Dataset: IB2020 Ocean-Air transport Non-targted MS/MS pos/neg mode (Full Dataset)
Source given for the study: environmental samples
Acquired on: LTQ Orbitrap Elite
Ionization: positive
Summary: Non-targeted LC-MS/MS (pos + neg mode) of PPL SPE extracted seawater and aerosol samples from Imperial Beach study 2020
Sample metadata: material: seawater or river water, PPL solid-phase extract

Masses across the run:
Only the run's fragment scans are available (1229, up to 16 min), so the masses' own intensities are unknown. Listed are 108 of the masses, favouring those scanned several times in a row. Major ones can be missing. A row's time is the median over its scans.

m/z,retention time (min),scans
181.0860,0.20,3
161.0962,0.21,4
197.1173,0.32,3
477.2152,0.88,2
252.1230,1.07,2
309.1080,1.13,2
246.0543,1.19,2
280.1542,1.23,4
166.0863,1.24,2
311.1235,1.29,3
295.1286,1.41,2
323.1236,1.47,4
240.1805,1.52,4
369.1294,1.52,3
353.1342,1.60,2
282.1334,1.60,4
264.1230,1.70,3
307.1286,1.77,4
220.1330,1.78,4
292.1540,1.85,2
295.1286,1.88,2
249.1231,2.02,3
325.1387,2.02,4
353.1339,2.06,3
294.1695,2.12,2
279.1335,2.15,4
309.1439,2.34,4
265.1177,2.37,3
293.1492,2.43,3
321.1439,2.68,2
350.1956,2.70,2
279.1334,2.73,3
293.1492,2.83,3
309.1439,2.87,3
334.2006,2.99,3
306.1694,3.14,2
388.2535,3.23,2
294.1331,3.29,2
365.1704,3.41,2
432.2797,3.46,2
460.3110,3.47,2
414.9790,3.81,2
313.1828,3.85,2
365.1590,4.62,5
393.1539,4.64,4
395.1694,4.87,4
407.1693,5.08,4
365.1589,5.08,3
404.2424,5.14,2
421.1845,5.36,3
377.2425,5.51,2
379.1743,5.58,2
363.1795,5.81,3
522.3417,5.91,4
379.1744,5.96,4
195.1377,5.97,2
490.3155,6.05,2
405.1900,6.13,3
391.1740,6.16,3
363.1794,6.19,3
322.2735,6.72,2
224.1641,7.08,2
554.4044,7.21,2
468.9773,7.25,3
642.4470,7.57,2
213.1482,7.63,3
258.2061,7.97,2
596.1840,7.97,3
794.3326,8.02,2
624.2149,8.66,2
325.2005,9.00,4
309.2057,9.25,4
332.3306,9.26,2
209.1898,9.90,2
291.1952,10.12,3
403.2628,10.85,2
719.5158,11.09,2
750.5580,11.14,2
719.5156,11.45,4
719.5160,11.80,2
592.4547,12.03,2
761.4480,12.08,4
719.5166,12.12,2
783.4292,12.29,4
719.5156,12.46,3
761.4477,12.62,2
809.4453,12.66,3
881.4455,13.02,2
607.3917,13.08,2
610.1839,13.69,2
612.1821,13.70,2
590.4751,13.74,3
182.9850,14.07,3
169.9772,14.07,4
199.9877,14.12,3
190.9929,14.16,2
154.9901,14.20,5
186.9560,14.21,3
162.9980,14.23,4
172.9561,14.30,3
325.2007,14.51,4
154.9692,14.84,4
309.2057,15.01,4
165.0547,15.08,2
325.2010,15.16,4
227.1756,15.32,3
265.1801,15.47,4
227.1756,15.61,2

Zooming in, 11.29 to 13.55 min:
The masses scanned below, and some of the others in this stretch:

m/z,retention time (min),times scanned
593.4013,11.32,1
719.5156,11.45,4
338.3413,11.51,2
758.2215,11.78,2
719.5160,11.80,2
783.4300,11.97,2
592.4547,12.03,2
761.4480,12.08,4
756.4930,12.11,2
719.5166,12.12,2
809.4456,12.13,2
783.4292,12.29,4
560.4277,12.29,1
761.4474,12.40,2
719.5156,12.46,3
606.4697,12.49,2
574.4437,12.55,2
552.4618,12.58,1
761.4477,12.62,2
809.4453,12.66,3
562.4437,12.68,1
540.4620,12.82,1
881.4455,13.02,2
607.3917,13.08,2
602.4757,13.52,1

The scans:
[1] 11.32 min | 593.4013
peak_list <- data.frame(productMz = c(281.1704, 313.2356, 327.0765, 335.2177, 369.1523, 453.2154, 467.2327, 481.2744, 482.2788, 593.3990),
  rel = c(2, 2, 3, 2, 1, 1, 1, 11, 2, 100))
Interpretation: C32H58NaO8+; most likely C32H58O8 as [M+Na]+. No structure assigned. (p = 0.95). Likely class: Fatty Acyls.
Fragment ions:
281.1704 C14H26NaO4+
313.2356 C18H33O4+
335.2177 C18H32NaO4+
481.2744 C24H42NaO8+ loss of C8H16
593.3990 C32H58NaO8+ precursor

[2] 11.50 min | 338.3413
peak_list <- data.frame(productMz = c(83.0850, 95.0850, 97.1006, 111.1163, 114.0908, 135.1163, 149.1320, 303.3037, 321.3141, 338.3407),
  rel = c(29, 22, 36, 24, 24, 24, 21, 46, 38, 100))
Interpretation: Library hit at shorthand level: FA 22:1 amide | C22H43NO | [M+H]+. Double-bond position and branching are not determined.
Fragment ions:
83.0850 C6H11+
95.0850 C7H11+
97.1006 C7H13+
111.1163 C8H15+
114.0908 C6H12NO+
135.1163 C10H15+
149.1320 C11H17+
303.3037 C22H39+ loss of H2O + NH3
321.3141 C22H41O+ loss of NH3
338.3407 C22H44NO+ precursor

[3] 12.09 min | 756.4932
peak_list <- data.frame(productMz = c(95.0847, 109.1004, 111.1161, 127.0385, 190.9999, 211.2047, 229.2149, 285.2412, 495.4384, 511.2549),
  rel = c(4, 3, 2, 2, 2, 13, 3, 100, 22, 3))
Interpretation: [M+NH4]+ of SQDG 14:0_14:0, C37H70O12S (rule-based lipid annotation). The spectrum gives chain length, not branching or attachment site.
Fragment ions:
95.0847 C7H11+
211.2047 C14H27O+
285.2412 C17H33O3+
495.4384 C31H59O4+

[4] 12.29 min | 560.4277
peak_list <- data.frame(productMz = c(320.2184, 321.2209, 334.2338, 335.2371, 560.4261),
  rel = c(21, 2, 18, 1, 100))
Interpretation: C32H59NNaO5+; most likely C32H59NO5 as [M+Na]+. No structure assigned. (p = 0.96). Likely class: Carboxylic acids and derivatives.
Structure candidates for C32H59NO5 [M+Na]+, most likely first:
2-[8-[(Z)-tetradec-9-enoyl]oxyhexadecanoylamino]acetic acid, CCCCC=CCCCCCCCC(=O)OC(CCCCCCCC)CCCCCCC(=O)NCC(=O)O: 25%
CC(C)CCCCCCC=CCCC(=O)OC(CCCCCCCCCCC(C)C)CC(=O)NCC(=O)O (in silico): 5%
something else: 70%
Fragment ions:
320.2184 C17H31NNaO3+
334.2338 C18H33NNaO3+
560.4261 C32H59NNaO5+ precursor

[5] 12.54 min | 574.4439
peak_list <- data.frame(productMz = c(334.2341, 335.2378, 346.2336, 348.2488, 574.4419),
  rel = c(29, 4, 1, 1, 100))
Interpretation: C33H61NNaO5+; most likely C33H61NO5 as [M+Na]+. No structure assigned. (p = 0.99).
Structure candidates for C33H61NO5 [M+Na]+, most likely first:
CC(C)CCCCCCCC=CCCC(=O)OC(CCCCCCCCCCC(C)C)CC(=O)NCC(=O)O: 24%
2-[8-[(Z)-pentadec-9-enoyl]oxyhexadecanoylamino]acetic acid, CCCCCC=CCCCCCCCC(=O)OC(CCCCCCCC)CCCCCCC(=O)NCC(=O)O: 13%
something else: 63%
Fragment ions:
334.2341 C18H33NNaO3+
574.4419 C33H61NNaO5+ precursor

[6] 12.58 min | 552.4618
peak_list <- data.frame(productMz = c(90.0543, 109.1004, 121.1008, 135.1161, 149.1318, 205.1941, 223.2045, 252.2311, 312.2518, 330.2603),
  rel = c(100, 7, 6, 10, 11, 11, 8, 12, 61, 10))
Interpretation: Comes out with scan 5, and the two masses fit one molecule, C33H61NO5, as [M+Na]+ there and [M+H]+ here. That would make the ion C33H62NO5+.
Structure candidates for C33H61NO5 [M+H]+, most likely first:
COC(=O)CNC(=O)CC(CCCCCCCCCC(C)C)OC(=O)CCC=CCCCCCCCC(C)C (in silico): 15%
something else: 85%
Fragment ions:
90.0543 C3H8NO2+
109.1004 C8H13+
121.1008 C9H13+
135.1161 C10H15+
149.1318 C11H17+
205.1941 C15H25+
223.2045 C15H27O+
252.2311 C16H30NO+
312.2518 C18H34NO3+

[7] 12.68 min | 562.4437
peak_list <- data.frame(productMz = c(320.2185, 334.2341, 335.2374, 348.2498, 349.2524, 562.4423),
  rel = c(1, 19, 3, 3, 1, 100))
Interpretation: C32H61NNaO5+; most likely C32H61NO5 as [M+Na]+. No structure assigned. (p = 0.99). Likely class: Carboxylic acids and derivatives.
Structure candidates for C32H61NO5 [M+Na]+, most likely first:
2-(8-tetradecanoyloxyhexadecanoylamino)acetic acid, CCCCCCCCCCCCCC(=O)OC(CCCCCCCC)CCCCCCC(=O)NCC(=O)O: 14%
CC(C)CCCCCCCCCCC(=O)OC(CCCCCCCCCCC(C)C)CC(=O)NCC(=O)O: 7%
CCCCCCCCCCCCCC(=O)OC(CCCCCCCCCCCCC)CC(=O)NCC(=O)O (in silico): 6%
something else: 73%
Fragment ions:
320.2185 C17H31NNaO3+
334.2341 C18H33NNaO3+
348.2498 C19H35NNaO3+
562.4423 C32H61NNaO5+ precursor

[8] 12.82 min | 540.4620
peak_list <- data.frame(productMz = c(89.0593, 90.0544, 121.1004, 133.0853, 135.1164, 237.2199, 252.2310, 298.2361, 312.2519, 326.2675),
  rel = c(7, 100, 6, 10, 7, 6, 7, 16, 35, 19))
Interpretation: Composition C32H62NO5+; not identified further. (p = 1.00). Likely class: Carboxylic acids and derivatives.
Fragment ions:
90.0544 C3H8NO2+
121.1004 C9H13+
135.1164 C10H15+
237.2199 C16H29O+
252.2310 C16H30NO+
298.2361 C17H32NO3+
312.2519 C18H34NO3+
326.2675 C19H36NO3+

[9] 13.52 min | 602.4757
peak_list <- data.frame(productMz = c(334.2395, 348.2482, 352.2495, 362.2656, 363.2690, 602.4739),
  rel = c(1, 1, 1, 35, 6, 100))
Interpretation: C35H65NNaO5+; most likely C35H65NO5 as [M+Na]+. No structure assigned. (p = 0.99).
Structure candidates for C35H65NO5 [M+Na]+, most likely first:
COC(=O)CNC(=O)CC(CCCCCCCCCCCC(C)C)OC(=O)CCC=CCCCCCCCC(C)C: 13%
2-[9-[(Z)-pentadec-9-enoyl]oxyoctadecanoylamino]acetic acid, CCCCCC=CCCCCCCCC(=O)OC(CCCCCCCCC)CCCCCCCC(=O)NCC(=O)O: 12%
CC(C)CCCCCCCC=CCCC(=O)OC(CCCCCCCCCCCCC(C)C)CC(=O)NCC(=O)O (in silico): 7%
something else: 68%

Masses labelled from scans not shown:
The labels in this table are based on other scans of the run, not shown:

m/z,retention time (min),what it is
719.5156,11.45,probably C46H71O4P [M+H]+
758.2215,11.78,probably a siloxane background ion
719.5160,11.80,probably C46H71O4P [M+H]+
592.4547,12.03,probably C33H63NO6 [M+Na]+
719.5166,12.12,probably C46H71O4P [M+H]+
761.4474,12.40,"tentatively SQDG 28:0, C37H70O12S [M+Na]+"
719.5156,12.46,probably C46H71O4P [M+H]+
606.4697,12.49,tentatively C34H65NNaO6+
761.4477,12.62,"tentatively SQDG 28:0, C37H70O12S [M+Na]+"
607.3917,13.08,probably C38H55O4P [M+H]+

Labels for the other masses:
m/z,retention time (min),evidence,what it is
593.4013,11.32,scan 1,probably C32H58O8 [M+Na]+
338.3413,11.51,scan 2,"putatively FA 22:1 amide, C22H43NO [M+H]+, usually a lab contaminant"
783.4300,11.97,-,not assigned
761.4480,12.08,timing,probably [M+Na]+ of the molecule that gives 756.4930 (SQDG 14:0_14:0)
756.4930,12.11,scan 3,"SQDG 14:0_14:0, C37H70O12S [M+NH4]+"
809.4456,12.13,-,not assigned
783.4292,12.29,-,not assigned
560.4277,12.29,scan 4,probably C32H59NO5 [M+Na]+
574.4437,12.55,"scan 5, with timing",probably [M+Na]+ of the molecule that gives 552.4618 (C33H61NO5)
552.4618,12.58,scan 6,probably C33H61NO5 [M+H]+
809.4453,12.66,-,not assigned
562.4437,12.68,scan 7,probably C32H61NO5 [M+Na]+
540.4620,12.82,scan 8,C32H62NO5+
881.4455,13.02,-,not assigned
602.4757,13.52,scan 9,probably C35H65NO5 [M+Na]+

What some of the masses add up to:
- At 12.11 min, 2 masses probably come from one molecule, SQDG 14:0_14:0 (C37H70O12S): 756.4930 [M+NH4]+ and 761.4480 [M+Na]+.
- At 12.58 min, 2 masses probably come from one molecule, C33H61NO5: 552.4618 [M+H]+ and 574.4437 [M+Na]+.